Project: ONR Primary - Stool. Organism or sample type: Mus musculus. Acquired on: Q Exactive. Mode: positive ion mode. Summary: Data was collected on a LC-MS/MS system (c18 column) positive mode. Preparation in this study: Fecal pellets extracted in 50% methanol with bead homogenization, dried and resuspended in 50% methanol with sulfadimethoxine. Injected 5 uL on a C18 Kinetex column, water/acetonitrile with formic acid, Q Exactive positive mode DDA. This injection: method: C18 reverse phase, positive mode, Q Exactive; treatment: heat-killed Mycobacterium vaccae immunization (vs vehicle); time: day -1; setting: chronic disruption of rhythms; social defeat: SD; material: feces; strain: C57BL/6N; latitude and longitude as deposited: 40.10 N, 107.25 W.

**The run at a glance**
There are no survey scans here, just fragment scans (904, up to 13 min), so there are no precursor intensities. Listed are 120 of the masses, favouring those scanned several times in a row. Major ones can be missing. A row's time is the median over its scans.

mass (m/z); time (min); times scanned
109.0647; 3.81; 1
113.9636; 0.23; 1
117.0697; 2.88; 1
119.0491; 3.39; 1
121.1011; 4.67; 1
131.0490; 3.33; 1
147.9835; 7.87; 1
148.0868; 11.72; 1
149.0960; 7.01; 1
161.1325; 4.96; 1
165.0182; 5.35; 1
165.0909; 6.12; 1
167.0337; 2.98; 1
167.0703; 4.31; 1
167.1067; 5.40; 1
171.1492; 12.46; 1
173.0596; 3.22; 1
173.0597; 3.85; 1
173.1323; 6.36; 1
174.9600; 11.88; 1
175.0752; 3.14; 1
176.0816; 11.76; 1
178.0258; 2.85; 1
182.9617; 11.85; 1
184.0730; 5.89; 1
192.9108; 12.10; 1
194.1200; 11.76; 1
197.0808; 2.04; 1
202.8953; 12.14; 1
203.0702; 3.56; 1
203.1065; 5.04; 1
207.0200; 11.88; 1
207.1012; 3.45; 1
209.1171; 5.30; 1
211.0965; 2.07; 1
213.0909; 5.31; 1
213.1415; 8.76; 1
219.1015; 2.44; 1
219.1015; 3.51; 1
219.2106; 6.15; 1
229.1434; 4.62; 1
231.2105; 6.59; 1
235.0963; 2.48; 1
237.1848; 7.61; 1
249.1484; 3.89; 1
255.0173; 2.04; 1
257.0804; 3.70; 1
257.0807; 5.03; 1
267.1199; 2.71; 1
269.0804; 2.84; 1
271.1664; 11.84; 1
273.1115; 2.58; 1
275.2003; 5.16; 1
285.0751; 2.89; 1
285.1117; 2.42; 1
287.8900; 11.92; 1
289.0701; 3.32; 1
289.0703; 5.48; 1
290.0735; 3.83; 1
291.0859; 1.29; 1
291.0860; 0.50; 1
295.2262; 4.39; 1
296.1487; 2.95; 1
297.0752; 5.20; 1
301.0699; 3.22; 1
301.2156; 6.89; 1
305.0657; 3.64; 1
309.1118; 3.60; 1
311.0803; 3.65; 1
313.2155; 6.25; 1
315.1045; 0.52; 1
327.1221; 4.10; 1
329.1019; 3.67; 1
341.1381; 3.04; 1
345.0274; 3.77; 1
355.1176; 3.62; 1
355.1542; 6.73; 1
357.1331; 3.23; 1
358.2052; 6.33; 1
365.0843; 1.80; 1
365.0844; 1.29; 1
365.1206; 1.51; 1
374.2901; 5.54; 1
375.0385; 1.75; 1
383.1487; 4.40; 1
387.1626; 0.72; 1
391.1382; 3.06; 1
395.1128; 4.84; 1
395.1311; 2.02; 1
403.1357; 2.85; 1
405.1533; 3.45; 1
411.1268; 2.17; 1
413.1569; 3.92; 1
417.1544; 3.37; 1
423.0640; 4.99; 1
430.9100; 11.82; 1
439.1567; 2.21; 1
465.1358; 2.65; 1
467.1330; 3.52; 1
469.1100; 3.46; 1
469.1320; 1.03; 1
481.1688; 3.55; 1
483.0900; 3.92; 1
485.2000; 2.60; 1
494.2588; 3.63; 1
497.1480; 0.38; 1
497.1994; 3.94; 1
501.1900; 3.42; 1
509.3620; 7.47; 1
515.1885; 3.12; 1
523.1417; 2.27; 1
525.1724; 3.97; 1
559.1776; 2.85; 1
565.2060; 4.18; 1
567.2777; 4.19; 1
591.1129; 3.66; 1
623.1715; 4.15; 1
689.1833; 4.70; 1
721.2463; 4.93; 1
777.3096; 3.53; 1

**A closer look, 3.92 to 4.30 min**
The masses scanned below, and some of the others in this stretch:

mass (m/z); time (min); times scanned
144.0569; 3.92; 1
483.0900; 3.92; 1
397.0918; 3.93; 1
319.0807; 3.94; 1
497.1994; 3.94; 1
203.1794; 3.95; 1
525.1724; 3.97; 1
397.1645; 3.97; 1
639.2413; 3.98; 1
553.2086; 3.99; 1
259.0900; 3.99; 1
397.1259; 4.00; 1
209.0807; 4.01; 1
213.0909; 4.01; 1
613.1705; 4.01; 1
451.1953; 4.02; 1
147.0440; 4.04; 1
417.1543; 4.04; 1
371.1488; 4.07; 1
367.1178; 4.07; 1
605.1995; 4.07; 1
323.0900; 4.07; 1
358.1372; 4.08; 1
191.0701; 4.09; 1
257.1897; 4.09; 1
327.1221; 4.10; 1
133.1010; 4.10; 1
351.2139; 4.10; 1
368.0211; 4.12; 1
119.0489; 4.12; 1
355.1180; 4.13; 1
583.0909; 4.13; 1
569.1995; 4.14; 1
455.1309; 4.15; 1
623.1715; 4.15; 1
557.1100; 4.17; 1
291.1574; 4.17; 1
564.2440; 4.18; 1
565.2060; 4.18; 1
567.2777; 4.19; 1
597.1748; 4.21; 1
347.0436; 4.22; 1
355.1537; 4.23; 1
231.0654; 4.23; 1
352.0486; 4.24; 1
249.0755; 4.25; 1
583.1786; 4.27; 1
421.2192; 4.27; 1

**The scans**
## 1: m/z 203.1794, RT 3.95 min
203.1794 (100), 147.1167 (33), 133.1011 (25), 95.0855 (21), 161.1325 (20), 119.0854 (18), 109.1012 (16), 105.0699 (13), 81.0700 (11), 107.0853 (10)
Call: The ion is C15H23+.
Peaks:
- 81.0700 = C6H9+
- 95.0855 = C7H11+
- 105.0699 = C8H9+
- 107.0853 = C8H11+
- 109.1012 = C8H13+
- 119.0854 = C9H11+
- 133.1011 = C10H13+
- 147.1167 = C11H15+
- 161.1325 = C12H17+
- 203.1794 = precursor

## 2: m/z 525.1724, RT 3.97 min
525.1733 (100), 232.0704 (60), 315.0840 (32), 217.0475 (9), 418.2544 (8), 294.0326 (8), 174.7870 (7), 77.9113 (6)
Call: Best ion formula, uncertain: C26H30NaO10+.
Peaks:
- 217.0475 = C10H10NaO4+
- 232.0704 = C11H13NaO4+•
- 315.0840 = C15H16NaO6+
- 525.1733 = precursor

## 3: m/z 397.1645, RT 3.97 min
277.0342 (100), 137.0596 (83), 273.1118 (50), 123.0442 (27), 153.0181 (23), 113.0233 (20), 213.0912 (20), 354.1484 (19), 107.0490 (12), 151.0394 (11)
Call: Best ion formula, uncertain: C23H25O6+.
Peaks:
- 107.0490 = C7H7O+
- 113.0233 = C5H5O3+
- 123.0442 = C7H7O2+
- 137.0596 = C8H9O2+
- 151.0394 = C8H7O3+
- 153.0181 = C7H5O4+
- 213.0912 = C14H13O2+
- 273.1118 = C16H17O4+

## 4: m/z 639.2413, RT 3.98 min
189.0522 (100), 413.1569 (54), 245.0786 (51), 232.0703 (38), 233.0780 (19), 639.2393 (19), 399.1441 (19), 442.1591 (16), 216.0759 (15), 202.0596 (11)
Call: Ranked ion formulas (unconfirmed): C32H40NaO12+ 0.41.

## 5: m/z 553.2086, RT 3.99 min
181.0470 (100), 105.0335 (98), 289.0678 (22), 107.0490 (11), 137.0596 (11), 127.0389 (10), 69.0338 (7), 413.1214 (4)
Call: Small ions: 127.0389 C6H7O3+, 107.0490 C7H7O+, 69.0338 C4H5O+.

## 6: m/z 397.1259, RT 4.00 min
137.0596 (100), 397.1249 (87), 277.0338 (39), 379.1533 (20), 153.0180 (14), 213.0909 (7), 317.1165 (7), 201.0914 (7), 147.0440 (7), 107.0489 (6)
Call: Best ion formula, uncertain: C20H22NaO7+.
Structure candidates for C20H22O7 [M+Na]+, most likely first:
- Nortrachelogenin, COc1cc(CC2COC(=O)C2(O)Cc2ccc(O)c(OC)c2)ccc1O: 10%
- other: 90%
Peaks:
- 107.0489 = C7H7O+
- 137.0596 = C8H9O2+
- 147.0440 = C9H7O2+
- 153.0180 = C7H5O4+
- 201.0914 = C13H13O2+
- 213.0909 = C14H13O2+
- 277.0338 = C13H9O7+
- 397.1249 = precursor

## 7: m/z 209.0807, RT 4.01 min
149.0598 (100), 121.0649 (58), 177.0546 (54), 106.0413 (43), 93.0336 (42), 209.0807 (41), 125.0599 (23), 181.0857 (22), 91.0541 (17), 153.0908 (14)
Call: The ion is C11H13O4+.
Peaks:
- 91.0541 = C7H7+
- 93.0336 = C6H5O+
- 106.0413 = C7H6O+•
- 121.0649 = C8H9O+
- 125.0599 = C7H9O2+
- 149.0598 = C9H9O2+
- 153.0908 = C9H13O2+
- 177.0546 = C10H9O3+
- 181.0857 = C10H13O3+
- 209.0807 = precursor

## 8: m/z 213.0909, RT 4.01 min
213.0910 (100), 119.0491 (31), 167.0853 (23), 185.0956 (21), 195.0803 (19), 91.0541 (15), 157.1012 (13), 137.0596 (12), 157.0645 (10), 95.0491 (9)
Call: The ion is C14H13O2+.
Peaks:
- 91.0541 = C7H7+
- 95.0491 = C6H7O+
- 119.0491 = C8H7O+
- 137.0596 = C8H9O2+
- 157.0645 = C11H9O+
- 157.1012 = C12H13+
- 167.0853 = C13H11+
- 185.0956 = C13H13O+
- 195.0803 = C14H11O+
- 213.0910 = precursor

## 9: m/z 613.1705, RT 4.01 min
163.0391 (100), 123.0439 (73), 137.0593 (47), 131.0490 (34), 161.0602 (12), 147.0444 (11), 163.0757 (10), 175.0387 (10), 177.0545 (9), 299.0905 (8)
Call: Ranked ion formulas (unconfirmed): C34H29O11+ 0.71; C22H33N2O18+ 0.18. If right, neutral C34H28O11, [M+H]+. If C34H29O11+: assigned ions: 299.0905 C17H15O5+, 177.0545 C10H9O3+, 175.0387 C10H7O3+, 163.0757 C10H11O2+, 163.0391 C9H7O3+, 161.0602 C10H9O2+, 147.0444 C9H7O2+, 137.0593 C8H9O2+, 131.0490 C9H7O+, 123.0439 C7H7O2+.

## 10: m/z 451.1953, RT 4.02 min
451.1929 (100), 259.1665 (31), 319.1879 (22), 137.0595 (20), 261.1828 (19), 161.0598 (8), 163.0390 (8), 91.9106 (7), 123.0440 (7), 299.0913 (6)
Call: Small ions: 123.0440 C7H7O2+.

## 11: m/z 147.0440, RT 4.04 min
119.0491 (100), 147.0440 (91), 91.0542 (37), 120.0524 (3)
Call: The ion is C9H7O2+.
Peaks:
- 91.0542 = C7H7+
- 119.0491 = C8H7O+
- 147.0440 = precursor

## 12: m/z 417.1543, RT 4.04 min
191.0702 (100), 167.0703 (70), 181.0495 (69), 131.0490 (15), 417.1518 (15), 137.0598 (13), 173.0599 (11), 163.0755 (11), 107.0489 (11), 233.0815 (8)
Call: The ion is C22H25O8+. Likely class: Furanoid lignans.
Peaks:
- 107.0489 = C7H7O+
- 131.0490 = C9H7O+
- 137.0598 = C8H9O2+
- 163.0755 = C10H11O2+
- 167.0703 = C9H11O3+
- 173.0599 = C11H9O2+
- 181.0495 = C9H9O4+
- 191.0702 = C11H11O3+
- 233.0815 = C13H13O4+
- 417.1518 = precursor

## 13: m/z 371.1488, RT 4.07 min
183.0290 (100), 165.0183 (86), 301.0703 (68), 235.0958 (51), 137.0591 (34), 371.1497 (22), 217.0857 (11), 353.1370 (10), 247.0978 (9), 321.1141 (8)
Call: The ion is C21H23O6+.
Peaks:
- 137.0591 = C8H9O2+
- 165.0183 = C8H5O4+
- 183.0290 = C8H7O5+
- 217.0857 = C13H13O3+
- 235.0958 = C13H15O4+
- 301.0703 = C16H13O6+
- 353.1370 = C21H21O5+
- 371.1497 = precursor

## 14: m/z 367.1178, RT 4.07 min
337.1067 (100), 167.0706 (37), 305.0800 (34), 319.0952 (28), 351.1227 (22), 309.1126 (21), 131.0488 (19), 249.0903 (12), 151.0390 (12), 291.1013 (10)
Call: Best ion formula, uncertain: C21H19O6+.
Structure candidates, most likely first:
- COc1cc2c(O)c3c(c(-c4ccc5c(c4)OCO5)c2cc1OC)COC3 as [M+H]+: 8%
- Demethoxyexcelsin, COc1cc(C2OCC3C(c4ccc5c(c4)OCO5)OCC23)cc2c1OCO2 as [M+H-H2O]+: 4%
- other: 88%
Peaks:
- 131.0488 = C9H7O+
- 151.0390 = C8H7O3+
- 167.0706 = C9H11O3+
- 249.0903 = C17H13O2+
- 291.1013 = C19H15O3+
- 305.0800 = C19H13O4+
- 309.1126 = C19H17O4+
- 337.1067 = C20H17O5+

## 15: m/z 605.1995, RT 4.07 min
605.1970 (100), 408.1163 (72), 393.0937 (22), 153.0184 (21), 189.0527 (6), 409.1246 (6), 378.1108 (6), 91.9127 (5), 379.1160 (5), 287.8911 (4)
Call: Likely formula C31H34O11 ([M+Na]+, ion C31H34NaO11+).

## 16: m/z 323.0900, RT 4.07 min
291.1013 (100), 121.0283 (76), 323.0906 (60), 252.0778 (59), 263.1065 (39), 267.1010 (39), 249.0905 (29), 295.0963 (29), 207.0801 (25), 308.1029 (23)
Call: The ion is C19H15O5+.
Peaks:
- 121.0283 = C7H5O2+
- 207.0801 = C15H11O+
- 249.0905 = C17H13O2+
- 252.0778 = C16H12O3+•
- 267.1010 = C17H15O3+
- 295.0963 = C18H15O4+
- 323.0906 = precursor

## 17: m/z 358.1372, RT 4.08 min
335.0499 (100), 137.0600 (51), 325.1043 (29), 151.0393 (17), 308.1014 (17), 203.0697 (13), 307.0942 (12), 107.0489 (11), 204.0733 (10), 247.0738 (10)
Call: Small ions: 137.0600 C8H9O2+, 107.0489 C7H7O+.

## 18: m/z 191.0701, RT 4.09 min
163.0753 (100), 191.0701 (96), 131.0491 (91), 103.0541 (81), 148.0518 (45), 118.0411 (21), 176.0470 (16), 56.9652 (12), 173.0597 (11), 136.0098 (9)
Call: Level 3: related to the [M+H-H2O]+ ion of IsoFerulic acid, COc1ccc(C=CC(=O)O)cc1O, with +CH2 (+14.0157 Da). (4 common, 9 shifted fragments) That gives C11H11O3+. The link is tentative.
Peaks:
- 103.0541 = C8H7+
- 131.0491 = C9H7O+
- 148.0518 = C9H8O2+•
- 163.0753 = C10H11O2+
- 173.0597 = C11H9O2+
- 176.0470 = C10H8O3+•
- 191.0701 = precursor

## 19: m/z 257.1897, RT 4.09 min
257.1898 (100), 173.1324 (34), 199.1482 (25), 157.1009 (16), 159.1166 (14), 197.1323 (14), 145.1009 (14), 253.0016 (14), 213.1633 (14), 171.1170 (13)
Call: The ion is C18H25O+. Likely class: Prenol lipids.
Peaks:
- 145.1009 = C11H13+
- 157.1009 = C12H13+
- 159.1166 = C12H15+
- 171.1170 = C13H15+
- 173.1324 = C13H17+
- 197.1323 = C15H17+
- 199.1482 = C15H19+
- 213.1633 = C16H21+
- 257.1898 = precursor

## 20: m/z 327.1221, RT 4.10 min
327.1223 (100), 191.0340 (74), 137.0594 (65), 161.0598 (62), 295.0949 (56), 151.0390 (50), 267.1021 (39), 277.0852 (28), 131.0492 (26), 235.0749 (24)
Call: The ion is C19H19O5+.
Peaks:
- 131.0492 = C9H7O+
- 137.0594 = C8H9O2+
- 151.0390 = C8H7O3+
- 161.0598 = C10H9O2+
- 191.0340 = C10H7O4+
- 235.0749 = C16H11O2+
- 267.1021 = C17H15O3+
- 277.0852 = C18H13O3+
- 327.1223 = precursor

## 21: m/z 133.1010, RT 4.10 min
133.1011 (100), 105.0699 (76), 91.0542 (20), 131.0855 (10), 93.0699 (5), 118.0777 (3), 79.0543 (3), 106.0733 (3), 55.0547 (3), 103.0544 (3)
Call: The ion is C10H13+.
Peaks:
- 79.0543 = C6H7+
- 91.0542 = C7H7+
- 93.0699 = C7H9+
- 105.0699 = C8H9+
- 133.1011 = precursor

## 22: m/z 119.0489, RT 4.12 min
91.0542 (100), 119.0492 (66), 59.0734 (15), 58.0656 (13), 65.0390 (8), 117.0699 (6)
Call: The ion is C8H7O+.
Structure candidates, most likely first:
- Phenylacetic acid, O=C(O)Cc1ccccc1 as [M+H-H2O]+: 18%
- Benzofuran, c1ccc2occc2c1 as [M+H]+: 7%
- 2-[(E)-but-1-en-3-ynyl]furan, C#CC=Cc1ccco1 as [M+H]+: 4%
- other: 71%
Peaks:
- 65.0390 = C5H5+
- 91.0542 = C7H7+
- 119.0492 = precursor

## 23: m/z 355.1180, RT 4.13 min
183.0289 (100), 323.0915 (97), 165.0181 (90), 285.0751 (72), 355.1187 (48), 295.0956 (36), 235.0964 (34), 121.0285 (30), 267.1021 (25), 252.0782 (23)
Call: Best ion formula, uncertain: C20H19O6+.
Structure candidates for C20H18O6 [M+H]+, most likely first:
- COC1=C(c2ccc(O)cc2)C2(CO2)C(OC)(c2ccc(O)cc2)C1=O: 7%
- 3-Hydroxyterphenyllin, COc1cc(-c2ccc(O)cc2)c(OC)c(O)c1-c1ccc(O)c(O)c1: 7%
- COc1cc(C2Oc3c(OC)cc(C=CC=O)cc3C2C=O)ccc1O: 5%
- other: 81%
Peaks:
- 121.0285 = C7H5O2+
- 165.0181 = C8H5O4+
- 183.0289 = C8H7O5+
- 235.0964 = C13H15O4+
- 252.0782 = C16H12O3+•
- 267.1021 = C17H15O3+
- 285.0751 = C16H13O5+
- 295.0956 = C18H15O4+
- 323.0915 = C19H15O5+
- 355.1187 = precursor

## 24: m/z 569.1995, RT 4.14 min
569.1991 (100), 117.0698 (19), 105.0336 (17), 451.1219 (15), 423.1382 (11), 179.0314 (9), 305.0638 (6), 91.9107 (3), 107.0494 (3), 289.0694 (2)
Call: Best ion formula, uncertain: C28H34NaO11+.
Structure candidates for C28H34O11 [M+Na]+, most likely first:
- CC1OC(OCC2OC(OCC=Cc3ccccc3)C(O)C(O)C2OC(=O)c2ccccc2)C(O)C(O)C1O: 19%
- CC(=O)OC1CC(C)C23OC(C)(C)C(C(=O)C(OC(=O)c4ccccc4)C2(CO)C1OC(C)=O)C3OC(C)=O: 3%
- other: 78%
Peaks:
- 105.0336 = C7H5O+
- 107.0494 = C7H7O+
- 117.0698 = C9H9+
- 179.0314 = C7H8NaO4+
- 305.0638 = C13H14NaO7+
- 569.1991 = precursor

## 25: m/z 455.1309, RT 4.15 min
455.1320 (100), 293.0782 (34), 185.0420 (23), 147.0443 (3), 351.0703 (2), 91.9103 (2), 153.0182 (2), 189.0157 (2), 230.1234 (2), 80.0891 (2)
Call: Likely formula C22H24O9 ([M+Na]+, ion C22H24NaO9+). Likely class: Flavonoids.
Peaks:
- 147.0443 = C9H7O2+
- 153.0182 = C7H5O4+
- 185.0420 = C6H10NaO5+
- 189.0157 = C8H6NaO4+
- 293.0782 = C16H14NaO4+
- 351.0703 = C16H15O9+
- 455.1320 = precursor

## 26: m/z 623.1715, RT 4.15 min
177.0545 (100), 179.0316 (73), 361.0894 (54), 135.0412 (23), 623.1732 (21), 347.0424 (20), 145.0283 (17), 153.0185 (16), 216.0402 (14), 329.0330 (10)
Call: Likely formula C30H32O13 ([M+Na]+, ion C30H32NaO13+).
Peaks:
- 135.0412 = C6H8NaO2+
- 145.0283 = C9H5O2+
- 153.0185 = C7H5O4+
- 177.0545 = C10H9O3+
- 179.0316 = C7H8NaO4+
- 216.0402 = C10H9NaO4+•
- 361.0894 = C16H18NaO8+
- 623.1732 = precursor

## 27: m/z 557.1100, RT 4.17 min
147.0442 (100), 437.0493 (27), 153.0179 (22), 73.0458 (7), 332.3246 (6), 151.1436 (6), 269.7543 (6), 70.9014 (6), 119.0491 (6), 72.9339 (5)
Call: Ranked ion formulas (unconfirmed): C27H25O11S+ 0.41.

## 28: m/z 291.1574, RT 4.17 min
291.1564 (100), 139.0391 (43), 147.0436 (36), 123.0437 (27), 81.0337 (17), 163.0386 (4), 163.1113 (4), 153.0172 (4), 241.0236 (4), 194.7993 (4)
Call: Small ions: 163.1113 C11H15O+, 139.0391 C7H7O3+, 123.0437 C7H7O2+, 81.0337 C5H5O+.

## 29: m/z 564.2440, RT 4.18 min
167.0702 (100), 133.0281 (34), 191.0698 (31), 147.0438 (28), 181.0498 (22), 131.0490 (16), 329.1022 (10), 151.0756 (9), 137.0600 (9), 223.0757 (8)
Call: Best ion formula, uncertain: C28H38NO11+.
Peaks:
- 131.0490 = C9H7O+
- 133.0281 = C8H5O2+
- 137.0600 = C8H9O2+
- 147.0438 = C9H7O2+
- 151.0756 = C9H11O2+
- 167.0702 = C9H11O3+
- 181.0498 = C9H9O4+
- 191.0698 = C11H11O3+
- 223.0757 = C15H11O2+
- 329.1022 = C18H17O6+

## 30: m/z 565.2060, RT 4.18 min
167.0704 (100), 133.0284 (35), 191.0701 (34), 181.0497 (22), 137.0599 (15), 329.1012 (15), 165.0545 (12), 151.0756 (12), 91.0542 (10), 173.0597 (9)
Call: The ion is C31H33O10+.
Peaks:
- 91.0542 = C7H7+
- 133.0284 = C8H5O2+
- 137.0599 = C8H9O2+
- 151.0756 = C9H11O2+
- 165.0545 = C9H9O3+
- 167.0704 = C9H11O3+
- 173.0597 = C11H9O2+
- 181.0497 = C9H9O4+
- 191.0701 = C11H11O3+
- 329.1012 = C18H17O6+

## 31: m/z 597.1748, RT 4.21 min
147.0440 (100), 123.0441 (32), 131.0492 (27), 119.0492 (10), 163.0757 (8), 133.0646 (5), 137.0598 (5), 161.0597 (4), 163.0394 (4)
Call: Best ion formula, uncertain: C34H29O10+.
Peaks:
- 119.0492 = C8H7O+
- 123.0441 = C7H7O2+
- 131.0492 = C9H7O+
- 133.0646 = C9H9O+
- 137.0598 = C8H9O2+
- 147.0440 = C9H7O2+
- 161.0597 = C10H9O2+
- 163.0757 = C10H11O2+

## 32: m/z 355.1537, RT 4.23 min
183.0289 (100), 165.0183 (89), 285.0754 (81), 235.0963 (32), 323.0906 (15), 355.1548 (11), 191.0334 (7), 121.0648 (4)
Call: The ion is C21H23O5+. Likely class: Flavonoids.
Peaks:
- 121.0648 = C8H9O+
- 165.0183 = C8H5O4+
- 183.0289 = C8H7O5+
- 191.0334 = C10H7O4+
- 235.0963 = C13H15O4+
- 285.0754 = C16H13O5+
- 355.1548 = precursor

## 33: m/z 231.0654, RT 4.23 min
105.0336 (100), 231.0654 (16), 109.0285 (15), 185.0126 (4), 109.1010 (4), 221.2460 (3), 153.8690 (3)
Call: Likely formula C13H10O4 ([M+H]+, ion C13H11O4+).
Structure candidates for C13H10O4 [M+H]+, most likely first:
- (4-oxopyran-2-yl)methyl benzoate, O=C(OCc1cc(=O)cco1)c1ccccc1: 6%
- (5-formylfuran-2-yl)methyl benzoate, O=Cc1ccc(COC(=O)c2ccccc2)o1: 5%
- other: 89%
Peaks:
- 105.0336 = C7H5O+
- 109.0285 = C6H5O2+
- 231.0654 = precursor

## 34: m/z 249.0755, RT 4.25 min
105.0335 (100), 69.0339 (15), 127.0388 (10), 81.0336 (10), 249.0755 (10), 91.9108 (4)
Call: The ion is C13H13O5+.
Structure candidates, most likely first:
- O=C(OC1C2OCC(O2)C2OC21)c1ccccc1 as [M+H]+: 17%
- O=C(OC1COC2C(=O)COC12)c1ccccc1 as [M+H]+: 14%
- O=C(OC1C(O)C2COC(O2)C1O)c1ccccc1 as [M+H-H2O]+: 5%
- O=C(OC1C2COC(O2)C2OC12)c1ccccc1 as [M+H]+ (in silico): 3%
- other: 61%
Peaks:
- 69.0339 = C4H5O+
- 81.0336 = C5H5O+
- 105.0335 = C7H5O+
- 127.0388 = C6H7O3+
- 249.0755 = precursor

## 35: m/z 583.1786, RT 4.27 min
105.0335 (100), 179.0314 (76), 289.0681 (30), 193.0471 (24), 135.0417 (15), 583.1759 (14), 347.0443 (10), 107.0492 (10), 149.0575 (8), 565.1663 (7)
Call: Likely formula C28H32O12 ([M+Na]+, ion C28H32NaO12+).
Peaks:
- 105.0335 = C7H5O+
- 107.0492 = C7H7O+
- 135.0417 = C6H8NaO2+
- 149.0575 = C7H10NaO2+
- 179.0314 = C7H8NaO4+
- 193.0471 = C8H10NaO4+
- 289.0681 = C13H14NaO6+
- 565.1663 = C28H30NaO11+
- 583.1759 = precursor

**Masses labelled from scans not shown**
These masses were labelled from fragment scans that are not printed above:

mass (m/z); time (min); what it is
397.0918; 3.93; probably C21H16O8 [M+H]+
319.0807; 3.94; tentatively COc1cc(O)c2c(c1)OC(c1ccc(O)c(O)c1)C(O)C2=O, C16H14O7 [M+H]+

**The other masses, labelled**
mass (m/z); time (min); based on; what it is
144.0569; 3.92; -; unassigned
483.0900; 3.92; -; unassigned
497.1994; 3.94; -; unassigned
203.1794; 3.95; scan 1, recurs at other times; C15H23+ (perhaps background, or a peak's tail)
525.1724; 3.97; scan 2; tentatively C26H30NaO10+
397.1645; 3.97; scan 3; tentatively C23H25O6+
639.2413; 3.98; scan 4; unassigned
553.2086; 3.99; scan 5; unassigned
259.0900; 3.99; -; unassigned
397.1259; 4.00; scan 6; tentatively C20H22NaO7+
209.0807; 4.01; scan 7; C11H13O4+
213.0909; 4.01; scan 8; C14H13O2+
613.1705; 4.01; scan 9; unassigned
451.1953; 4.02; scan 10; unassigned
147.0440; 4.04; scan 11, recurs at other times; C9H7O2+ (perhaps background, or a peak's tail)
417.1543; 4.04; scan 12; C22H25O8+
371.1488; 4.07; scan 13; C21H23O6+
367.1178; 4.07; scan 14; tentatively C21H19O6+
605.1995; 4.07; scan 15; probably C31H34O11 [M+Na]+
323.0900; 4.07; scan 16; C19H15O5+
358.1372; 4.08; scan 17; unassigned
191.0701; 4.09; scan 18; C11H11O3+
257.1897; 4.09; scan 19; C18H25O+
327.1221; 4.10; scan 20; C19H19O5+
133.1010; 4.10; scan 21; C10H13+
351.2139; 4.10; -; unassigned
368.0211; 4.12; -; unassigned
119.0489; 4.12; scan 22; C8H7O+
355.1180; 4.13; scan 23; tentatively C20H19O6+
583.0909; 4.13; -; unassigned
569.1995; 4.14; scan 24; tentatively C28H34NaO11+
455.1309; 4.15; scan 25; probably C22H24O9 [M+Na]+
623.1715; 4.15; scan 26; probably C30H32O13 [M+Na]+
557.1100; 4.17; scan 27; unassigned
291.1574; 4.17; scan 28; unassigned
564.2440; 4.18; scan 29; tentatively C28H38NO11+
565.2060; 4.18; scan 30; C31H33O10+
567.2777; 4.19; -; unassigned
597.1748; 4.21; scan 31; tentatively C34H29O10+
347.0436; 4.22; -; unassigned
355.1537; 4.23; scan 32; C21H23O5+
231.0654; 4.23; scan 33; probably C13H10O4 [M+H]+
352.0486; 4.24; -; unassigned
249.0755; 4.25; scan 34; C13H13O5+
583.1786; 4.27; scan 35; probably C28H32O12 [M+Na]+
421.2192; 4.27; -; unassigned